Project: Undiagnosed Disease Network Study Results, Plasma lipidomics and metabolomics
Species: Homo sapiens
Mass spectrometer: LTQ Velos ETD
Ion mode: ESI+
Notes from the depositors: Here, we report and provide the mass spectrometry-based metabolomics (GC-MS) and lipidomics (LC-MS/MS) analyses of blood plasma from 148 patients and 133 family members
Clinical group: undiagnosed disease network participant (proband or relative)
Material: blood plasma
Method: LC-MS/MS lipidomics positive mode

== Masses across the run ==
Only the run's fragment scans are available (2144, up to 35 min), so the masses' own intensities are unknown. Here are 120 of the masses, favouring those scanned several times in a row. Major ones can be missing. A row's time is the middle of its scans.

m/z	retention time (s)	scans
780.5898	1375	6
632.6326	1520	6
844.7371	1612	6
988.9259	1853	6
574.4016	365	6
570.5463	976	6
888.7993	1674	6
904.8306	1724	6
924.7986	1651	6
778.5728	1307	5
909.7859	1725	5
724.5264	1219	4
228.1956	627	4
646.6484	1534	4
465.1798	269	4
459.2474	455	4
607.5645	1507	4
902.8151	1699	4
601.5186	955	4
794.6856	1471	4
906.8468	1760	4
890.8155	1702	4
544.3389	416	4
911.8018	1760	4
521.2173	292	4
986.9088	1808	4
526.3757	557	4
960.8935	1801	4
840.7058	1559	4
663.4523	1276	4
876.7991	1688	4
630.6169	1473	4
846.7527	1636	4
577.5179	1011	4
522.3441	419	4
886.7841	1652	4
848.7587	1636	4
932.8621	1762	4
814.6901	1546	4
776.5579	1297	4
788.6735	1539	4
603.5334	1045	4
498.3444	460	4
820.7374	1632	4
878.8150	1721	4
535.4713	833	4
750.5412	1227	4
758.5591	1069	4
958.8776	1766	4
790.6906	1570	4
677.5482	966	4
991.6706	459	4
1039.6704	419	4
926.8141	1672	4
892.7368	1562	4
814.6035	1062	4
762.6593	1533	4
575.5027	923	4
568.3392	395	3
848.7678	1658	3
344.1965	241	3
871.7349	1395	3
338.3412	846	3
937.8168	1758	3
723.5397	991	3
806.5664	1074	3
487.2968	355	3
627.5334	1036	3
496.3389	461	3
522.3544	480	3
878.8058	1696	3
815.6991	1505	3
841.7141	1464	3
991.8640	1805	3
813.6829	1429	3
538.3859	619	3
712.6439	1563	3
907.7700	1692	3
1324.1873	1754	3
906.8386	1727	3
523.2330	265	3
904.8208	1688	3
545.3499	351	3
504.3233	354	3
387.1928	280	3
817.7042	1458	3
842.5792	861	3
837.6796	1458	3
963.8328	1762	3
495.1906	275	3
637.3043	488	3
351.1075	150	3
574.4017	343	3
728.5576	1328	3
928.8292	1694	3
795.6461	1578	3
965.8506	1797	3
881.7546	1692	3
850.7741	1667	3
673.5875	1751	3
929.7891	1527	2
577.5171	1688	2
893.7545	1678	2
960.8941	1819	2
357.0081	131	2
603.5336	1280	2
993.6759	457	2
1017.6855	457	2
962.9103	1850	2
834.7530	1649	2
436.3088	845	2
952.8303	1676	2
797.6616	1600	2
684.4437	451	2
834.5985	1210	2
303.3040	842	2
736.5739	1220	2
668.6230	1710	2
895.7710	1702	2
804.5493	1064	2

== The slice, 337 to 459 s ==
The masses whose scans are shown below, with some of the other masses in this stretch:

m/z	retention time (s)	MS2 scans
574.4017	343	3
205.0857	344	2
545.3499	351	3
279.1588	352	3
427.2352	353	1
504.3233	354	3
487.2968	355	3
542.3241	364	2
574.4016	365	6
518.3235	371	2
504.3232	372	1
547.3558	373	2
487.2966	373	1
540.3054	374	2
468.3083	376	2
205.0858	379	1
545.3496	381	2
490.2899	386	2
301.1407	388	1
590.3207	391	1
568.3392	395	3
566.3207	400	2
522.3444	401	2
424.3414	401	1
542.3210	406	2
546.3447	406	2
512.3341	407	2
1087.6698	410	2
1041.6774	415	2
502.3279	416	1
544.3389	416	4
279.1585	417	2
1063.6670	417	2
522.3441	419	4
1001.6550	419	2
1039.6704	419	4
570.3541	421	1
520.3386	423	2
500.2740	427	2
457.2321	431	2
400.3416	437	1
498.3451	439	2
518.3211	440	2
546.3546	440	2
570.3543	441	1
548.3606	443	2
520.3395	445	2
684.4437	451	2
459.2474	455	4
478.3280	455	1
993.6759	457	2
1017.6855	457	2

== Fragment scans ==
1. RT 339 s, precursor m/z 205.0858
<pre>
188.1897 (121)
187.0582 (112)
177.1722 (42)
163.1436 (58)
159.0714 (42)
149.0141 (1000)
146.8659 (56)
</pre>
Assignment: Ion formula probably C12H13O3+. A better scan would help confirm this. Much of the strong signal is not assigned to this ion.

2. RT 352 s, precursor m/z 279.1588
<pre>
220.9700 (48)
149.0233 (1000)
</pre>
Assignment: C16H23O4+; most likely C16H22O4 as [M+H]+. No structure assigned.
Candidates for C16H22O4 [M+H]+, with the chance of each:
Dibutyl phthalate, CCCCOC(=O)c1ccccc1C(=O)OCCCC 0.23
Diisobutyl phthalate, CC(C)COC(=O)c1ccccc1C(=O)OCC(C)C 0.09
Octyl hydrogen phthalate, CCCCCCCCOC(=O)c1ccccc1C(=O)O 0.06
not listed 0.62
Peaks:
149.0233 C8H5O3+

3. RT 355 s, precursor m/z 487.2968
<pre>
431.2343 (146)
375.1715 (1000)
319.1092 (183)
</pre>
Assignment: [M+H]+ of C29H43O4P; best candidate, uncertain: CC(C)(C)c1cc2c(c(C(C)(C)C)c1)OP(=O)(O)Oc1c(cc(C(C)(C)C)cc1C(C)(C)C)C2. Class: Organic phosphoric acids and derivatives.
Candidates for C29H43O4P [M+H]+, with the chance of each:
CC(C)(C)c1cc2c(c(C(C)(C)C)c1)OP(=O)(O)Oc1c(cc(C(C)(C)C)cc1C(C)(C)C)C2 0.53
CC(C)(C)c1ccc2c(C(C)(C)C)c1Cc1c(C(C)(C)C)ccc(c1C(C)(C)C)OP(=O)(O)O2 0.04
COP1(=O)Oc2c(cc(C(C)(C)C)cc2C(C)(C)C)-c2cc(C(C)(C)C)cc(C(C)(C)C)c2O1 0.04
CC(C)(C)c1cc2c(c(C(C)(C)C)c1)Cc1c(cc(C(C)(C)C)cc1C(C)(C)C)OP(=O)(O)O2 0.04
not listed 0.35
Peaks:
319.1092 C17H20O4P+
375.1715 C21H28O4P+
431.2343 C25H36O4P+

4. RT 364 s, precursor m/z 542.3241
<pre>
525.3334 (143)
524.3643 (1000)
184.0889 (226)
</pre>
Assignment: Ion formula probably C28H49NO7P+. A better scan would help confirm this. Much of the strong signal is not assigned to this ion.

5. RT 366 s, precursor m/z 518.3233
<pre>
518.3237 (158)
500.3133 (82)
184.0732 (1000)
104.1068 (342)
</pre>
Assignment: lysophosphatidylcholine; LPC 18:3; C26H48NO7P; [M+H]+.
Peaks:
104.1068 C5H14NO+
184.0732 C5H15NO4P+
500.3133 C26H47NO6P+
518.3237 C26H49NO7P+ precursor

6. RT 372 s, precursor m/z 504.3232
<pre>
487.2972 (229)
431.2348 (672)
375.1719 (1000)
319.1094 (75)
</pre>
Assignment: Ion formula probably C29H47NO4P+.
Candidates for C29H43O4P [M+NH4]+, with the chance of each:
CC(C)(C)c1cc2c(c(C(C)(C)C)c1)OP(=O)(O)Oc1c(cc(C(C)(C)C)cc1C(C)(C)C)C2 0.47
not listed 0.53
Peaks:
319.1094 C17H20O4P+
375.1719 C21H28O4P+
431.2348 C25H36O4P+
487.2972 C29H44O4P+

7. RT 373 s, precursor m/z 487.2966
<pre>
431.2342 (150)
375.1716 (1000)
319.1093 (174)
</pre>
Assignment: [M+H]+ of C29H43O4P; best candidate, uncertain: CC(C)(C)c1cc2c(c(C(C)(C)C)c1)OP(=O)(O)Oc1c(cc(C(C)(C)C)cc1C(C)(C)C)C2.
Candidates for C29H43O4P [M+H]+, with the chance of each:
CC(C)(C)c1cc2c(c(C(C)(C)C)c1)OP(=O)(O)Oc1c(cc(C(C)(C)C)cc1C(C)(C)C)C2 0.54
CC(C)(C)c1ccc2c(C(C)(C)C)c1Cc1c(C(C)(C)C)ccc(c1C(C)(C)C)OP(=O)(O)O2 0.04
COP1(=O)Oc2c(cc(C(C)(C)C)cc2C(C)(C)C)-c2cc(C(C)(C)C)cc(C(C)(C)C)c2O1 0.04
CC(C)(C)c1cc2c(c(C(C)(C)C)c1)Cc1c(cc(C(C)(C)C)cc1C(C)(C)C)OP(=O)(O)O2 0.04
not listed 0.34
Peaks:
319.1093 C17H20O4P+
375.1716 C21H28O4P+
431.2342 C25H36O4P+

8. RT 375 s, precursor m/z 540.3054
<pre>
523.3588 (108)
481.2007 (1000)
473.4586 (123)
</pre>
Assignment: Elutes with scan 5, and together they fit one molecule, C26H48NO7P, as [M+H]+ there and [M+Na]+ here. So this ion is probably C26H48NNaO7P+.

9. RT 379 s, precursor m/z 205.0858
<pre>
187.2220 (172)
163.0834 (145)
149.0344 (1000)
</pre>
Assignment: Composition C12H13O3+; not identified further. A better scan would help confirm this. Much of the strong signal is not assigned to this ion.

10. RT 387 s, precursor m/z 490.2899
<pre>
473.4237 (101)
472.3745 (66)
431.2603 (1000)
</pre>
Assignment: Composition C22H46NNaO7P+; not identified further. A better scan would help confirm this. Much of the strong signal is not assigned to this ion.

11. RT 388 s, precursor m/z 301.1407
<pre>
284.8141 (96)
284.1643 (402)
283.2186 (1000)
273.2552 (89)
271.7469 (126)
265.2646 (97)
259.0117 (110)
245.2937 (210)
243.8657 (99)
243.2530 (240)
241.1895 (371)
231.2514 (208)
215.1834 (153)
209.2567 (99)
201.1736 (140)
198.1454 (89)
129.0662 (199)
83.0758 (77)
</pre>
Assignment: Composition C16H22NaO4+; not identified further. This ion alone may not settle the call. Much of the strong signal is not assigned to this ion.

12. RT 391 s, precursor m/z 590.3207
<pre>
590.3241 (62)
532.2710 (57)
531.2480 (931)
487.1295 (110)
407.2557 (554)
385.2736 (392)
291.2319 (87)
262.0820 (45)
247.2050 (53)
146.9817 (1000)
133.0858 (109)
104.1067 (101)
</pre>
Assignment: Likely the lipid LPC 22:6 (C30H50NO7P, [M+Na]+).
Peaks:
104.1067 C5H14NO+
146.9817 C2H5NaO4P+
247.2050 C17H27O+
262.0820 C8H18NNaO5P+
291.2319 C19H31O2+
385.2736 C25H37O3+
531.2480 C27H41NaO7P+
590.3241 C30H50NNaO7P+ precursor

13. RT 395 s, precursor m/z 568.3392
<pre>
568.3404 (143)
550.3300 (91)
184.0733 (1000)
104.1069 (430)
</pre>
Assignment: Appears at about the same time as scan 12, and together they fit one molecule, C30H50NO7P, as [M+Na]+ there and [M+H]+ here. [M+H]+ of LPC 22:6, C30H50NO7P (rule-based lipid annotation).
Peaks:
104.1069 C5H14NO+
184.0733 C5H15NO4P+
550.3300 C30H49NO6P+
568.3404 C30H51NO7P+ precursor

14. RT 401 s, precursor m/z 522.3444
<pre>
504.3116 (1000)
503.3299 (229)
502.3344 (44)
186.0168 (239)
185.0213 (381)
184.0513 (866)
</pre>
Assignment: Ion formula probably C26H51NO7P+. The selected precursor is its M+2 isotope peak.

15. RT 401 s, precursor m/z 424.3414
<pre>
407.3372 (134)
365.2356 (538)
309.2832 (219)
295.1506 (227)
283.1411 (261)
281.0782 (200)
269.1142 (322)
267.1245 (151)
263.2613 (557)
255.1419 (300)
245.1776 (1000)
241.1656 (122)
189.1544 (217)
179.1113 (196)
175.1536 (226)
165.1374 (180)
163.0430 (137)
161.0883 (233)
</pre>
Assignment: Ion formula probably C25H46NO4+. A better scan would help confirm this.

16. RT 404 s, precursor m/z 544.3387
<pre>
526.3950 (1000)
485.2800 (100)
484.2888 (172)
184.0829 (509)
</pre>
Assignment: Composition C28H51NO7P+; not identified further. A better scan would help confirm this. Much of the strong signal is not assigned to this ion.

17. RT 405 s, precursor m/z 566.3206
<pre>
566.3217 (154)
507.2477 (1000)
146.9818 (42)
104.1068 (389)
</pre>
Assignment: Likely the lipid LPC 20:4 (C28H50NO7P, [M+Na]+).
Peaks:
104.1068 C5H14NO+
146.9818 C2H5NaO4P+
507.2477 C25H41NaO7P+
566.3217 C28H50NNaO7P+ precursor

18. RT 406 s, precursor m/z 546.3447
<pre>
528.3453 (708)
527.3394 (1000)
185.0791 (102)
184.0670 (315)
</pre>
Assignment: Ion formula probably C28H51NO7P+. The selected precursor is its M+2 isotope peak.

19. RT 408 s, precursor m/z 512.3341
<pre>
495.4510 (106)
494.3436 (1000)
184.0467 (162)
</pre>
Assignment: Composition C24H51NO8P+; not identified further. A better scan would help confirm this. Much of the strong signal is not assigned to this ion.

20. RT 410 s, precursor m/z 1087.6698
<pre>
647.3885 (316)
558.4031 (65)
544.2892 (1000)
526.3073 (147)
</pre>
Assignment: Composition C56H101N2O14P2+; not identified further. A better scan would help confirm this. Much of the strong signal is not assigned to this ion.

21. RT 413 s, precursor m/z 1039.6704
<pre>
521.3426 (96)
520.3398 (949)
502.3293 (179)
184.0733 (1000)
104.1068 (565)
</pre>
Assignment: Ion formula probably C52H101N2O14P2+.
Peaks:
104.1068 C5H14NO+
184.0733 C5H15NO4P+
502.3293 C26H49NO6P+

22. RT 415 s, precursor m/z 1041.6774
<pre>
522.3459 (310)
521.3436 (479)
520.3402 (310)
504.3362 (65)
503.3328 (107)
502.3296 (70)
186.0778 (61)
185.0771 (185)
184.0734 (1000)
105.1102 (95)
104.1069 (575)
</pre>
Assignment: Ion formula probably C52H101N2O14P2+. The selected precursor is its M+2 isotope peak.

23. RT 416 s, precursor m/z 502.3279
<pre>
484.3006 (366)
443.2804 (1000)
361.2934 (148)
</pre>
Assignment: Likely the lipid LPC O-18:4 (C26H48NO6P, [M+H]+). A better scan would help confirm this.
Peaks:
443.2804 C23H42NO5P+•

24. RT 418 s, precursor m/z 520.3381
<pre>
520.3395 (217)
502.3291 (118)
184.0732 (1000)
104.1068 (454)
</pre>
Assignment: Fragments are those of a lysophosphatidylcholine. Mass fits LPC 18:2, C26H50NO7P, as [M+H]+. The chain is known only by its carbons and double bonds.
Peaks:
104.1068 C5H14NO+
184.0732 C5H15NO4P+
502.3291 C26H49NO6P+
520.3395 C26H51NO7P+ precursor

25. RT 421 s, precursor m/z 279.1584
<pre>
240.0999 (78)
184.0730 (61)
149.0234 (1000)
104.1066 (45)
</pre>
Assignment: [M+H]+ of C16H22O4; a weak lead is Dibutyl phthalate, CCCCOC(=O)c1ccccc1C(=O)OCCCC or something close to it.
Peaks:
149.0234 C8H5O3+

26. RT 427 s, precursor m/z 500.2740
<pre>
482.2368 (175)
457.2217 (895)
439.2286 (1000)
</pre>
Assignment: Composition C23H44NNaO7P+; not identified further. A better scan would help confirm this.

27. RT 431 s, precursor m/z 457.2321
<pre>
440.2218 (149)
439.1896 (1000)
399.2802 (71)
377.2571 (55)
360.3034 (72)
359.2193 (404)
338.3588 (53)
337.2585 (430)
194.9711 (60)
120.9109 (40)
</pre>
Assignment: Composition C21H39NaO7P+; not identified further. A better scan would help confirm this. Much of the strong signal is not assigned to this ion.

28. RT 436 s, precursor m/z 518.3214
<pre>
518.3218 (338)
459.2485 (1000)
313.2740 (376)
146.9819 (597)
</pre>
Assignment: A weak lead: LPC 16:0, C24H50NO7P, [M+Na]+.
Peaks:
146.9819 C2H5NaO4P+
313.2740 C19H37O3+
459.2485 C21H41NaO7P+
518.3218 C24H50NNaO7P+ precursor

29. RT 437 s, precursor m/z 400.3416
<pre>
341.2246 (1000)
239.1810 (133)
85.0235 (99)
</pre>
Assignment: Ion formula probably C23H46NO4+. Much of the strong signal is not assigned to this ion.

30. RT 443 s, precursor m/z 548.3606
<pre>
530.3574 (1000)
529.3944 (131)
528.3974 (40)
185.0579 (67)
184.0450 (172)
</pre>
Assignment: Ion formula probably C28H53NO7P+. The selected precursor is its M+2 isotope peak.

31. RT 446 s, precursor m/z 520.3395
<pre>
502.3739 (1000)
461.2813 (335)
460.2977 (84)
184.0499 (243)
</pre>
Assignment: Ion formula probably C26H51NO7P+. A better scan would help confirm this. Much of the strong signal is not assigned to this ion.

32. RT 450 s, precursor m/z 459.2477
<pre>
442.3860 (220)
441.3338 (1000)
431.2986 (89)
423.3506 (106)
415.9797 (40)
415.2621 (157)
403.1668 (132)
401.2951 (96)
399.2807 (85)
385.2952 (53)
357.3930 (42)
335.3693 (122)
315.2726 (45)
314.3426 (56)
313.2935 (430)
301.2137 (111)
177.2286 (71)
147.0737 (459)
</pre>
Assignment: Ion formula probably C21H41NaO7P+. A better scan would help confirm this. Much of the strong signal is not assigned to this ion.

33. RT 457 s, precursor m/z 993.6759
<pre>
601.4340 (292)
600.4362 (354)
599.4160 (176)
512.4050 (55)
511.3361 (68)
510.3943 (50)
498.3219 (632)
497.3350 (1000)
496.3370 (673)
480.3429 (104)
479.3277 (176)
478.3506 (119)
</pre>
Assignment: Ion formula probably C48H101N2O14P2+. The selected precursor is its M+2 isotope peak.

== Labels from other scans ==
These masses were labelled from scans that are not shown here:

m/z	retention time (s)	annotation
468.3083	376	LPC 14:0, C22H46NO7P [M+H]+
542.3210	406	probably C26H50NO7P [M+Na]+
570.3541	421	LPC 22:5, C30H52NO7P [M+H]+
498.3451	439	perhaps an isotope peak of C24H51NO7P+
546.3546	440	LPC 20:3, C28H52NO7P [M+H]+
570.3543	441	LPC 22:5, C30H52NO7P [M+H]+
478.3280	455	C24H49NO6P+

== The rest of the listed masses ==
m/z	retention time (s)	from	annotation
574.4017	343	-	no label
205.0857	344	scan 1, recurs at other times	tentatively C12H13O3+ (the spectrum may be mixed) (perhaps background, or a peak's tail)
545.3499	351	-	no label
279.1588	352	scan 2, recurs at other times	probably C16H22O4 [M+H]+ (perhaps background, or a peak's tail)
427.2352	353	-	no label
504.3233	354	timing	probably [M+NH4]+ of the molecule that gives 487.2968 (C29H43O4P), usually a lab contaminant
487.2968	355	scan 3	tentatively CC(C)(C)c1cc2c(c(C(C)(C)C)c1)OP(=O)(O)Oc1c(cc(C(C)(C)C)cc1C(C)(C)C)C2, C29H43O4P [M+H]+, usually a lab contaminant
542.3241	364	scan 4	tentatively C28H49NO7P+ (the spectrum may be mixed)
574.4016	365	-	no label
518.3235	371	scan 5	LPC 18:3, C26H48NO7P [M+H]+
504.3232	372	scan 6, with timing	probably [M+NH4]+ of the molecule that gives 487.2966 (C29H43O4P), usually a lab contaminant
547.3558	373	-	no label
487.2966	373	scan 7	tentatively CC(C)(C)c1cc2c(c(C(C)(C)C)c1)OP(=O)(O)Oc1c(cc(C(C)(C)C)cc1C(C)(C)C)C2, C29H43O4P [M+H]+, usually a lab contaminant
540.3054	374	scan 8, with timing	probably [M+Na]+ of the molecule that gives 518.3235 (LPC 18:3)
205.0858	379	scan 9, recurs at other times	probably C12H13O3+ (the spectrum may be mixed) (perhaps background, or a peak's tail)
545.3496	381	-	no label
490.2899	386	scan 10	probably C22H46NNaO7P+ (the spectrum may be mixed)
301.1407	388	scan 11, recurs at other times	probably C16H22NaO4+ (the spectrum may be mixed) (perhaps background, or a peak's tail)
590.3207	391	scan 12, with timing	probably [M+Na]+ of the molecule that gives 568.3392 (LPC 22:6)
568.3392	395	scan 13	LPC 22:6, C30H50NO7P [M+H]+
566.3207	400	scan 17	likely LPC 20:4, C28H50NO7P [M+Na]+
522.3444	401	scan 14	perhaps an isotope peak of C26H51NO7P+
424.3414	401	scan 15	tentatively C25H46NO4+
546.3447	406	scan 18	perhaps an isotope peak of C28H51NO7P+
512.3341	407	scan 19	probably C24H51NO8P+ (the spectrum may be mixed)
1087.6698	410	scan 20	probably C56H101N2O14P2+ (the spectrum may be mixed)
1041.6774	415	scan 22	perhaps an isotope peak of C52H101N2O14P2+
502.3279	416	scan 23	likely LPC O-18:4, C26H48NO6P [M+H]+
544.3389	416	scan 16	probably C28H51NO7P+ (the spectrum may be mixed)
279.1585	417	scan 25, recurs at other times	tentatively Dibutyl phthalate or an isomer, C16H22O4 [M+H]+, usually a lab contaminant (perhaps background, or a peak's tail)
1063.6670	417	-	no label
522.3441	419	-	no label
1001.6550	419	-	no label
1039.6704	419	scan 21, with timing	probably [2M+H]+ of the molecule that gives 520.3386 (LPC 18:2)
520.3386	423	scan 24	LPC 18:2, C26H50NO7P [M+H]+
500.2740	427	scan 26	probably C23H44NNaO7P+
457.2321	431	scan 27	probably C21H39NaO7P+ (the spectrum may be mixed)
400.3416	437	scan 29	tentatively C23H46NO4+ (the spectrum may be mixed)
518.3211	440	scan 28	tentatively LPC 16:0, C24H50NO7P [M+Na]+
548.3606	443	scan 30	perhaps an isotope peak of C28H53NO7P+
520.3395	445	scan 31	tentatively C26H51NO7P+ (the spectrum may be mixed)
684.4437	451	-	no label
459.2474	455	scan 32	tentatively C21H41NaO7P+ (the spectrum may be mixed)
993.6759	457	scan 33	perhaps an isotope peak of C48H101N2O14P2+
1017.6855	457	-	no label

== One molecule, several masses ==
- At 355 s, 2 masses probably come from one molecule, tentatively CC(C)(C)c1cc2c(c(C(C)(C)C)c1)OP(=O)(O)Oc1c(cc(C(C)(C)C)cc1C(C)(C)C)C2 (C29H43O4P), usually a lab contaminant: 487.2968 [M+H]+ and 504.3233 [M+NH4]+.
- At 371 s, 2 masses probably come from one molecule, LPC 18:3 (C26H48NO7P): 518.3235 [M+H]+ and 540.3054 [M+Na]+.
- At 373 s, 2 masses probably come from one molecule, tentatively CC(C)(C)c1cc2c(c(C(C)(C)C)c1)OP(=O)(O)Oc1c(cc(C(C)(C)C)cc1C(C)(C)C)C2 (C29H43O4P), usually a lab contaminant: 487.2966 [M+H]+ and 504.3232 [M+NH4]+.
- At 395 s, 2 masses probably come from one molecule, LPC 22:6 (C30H50NO7P): 568.3392 [M+H]+ and 590.3207 [M+Na]+.
- At 423 s, 2 masses probably come from one molecule, LPC 18:2 (C26H50NO7P): 520.3386 [M+H]+ and 1039.6704 [2M+H]+.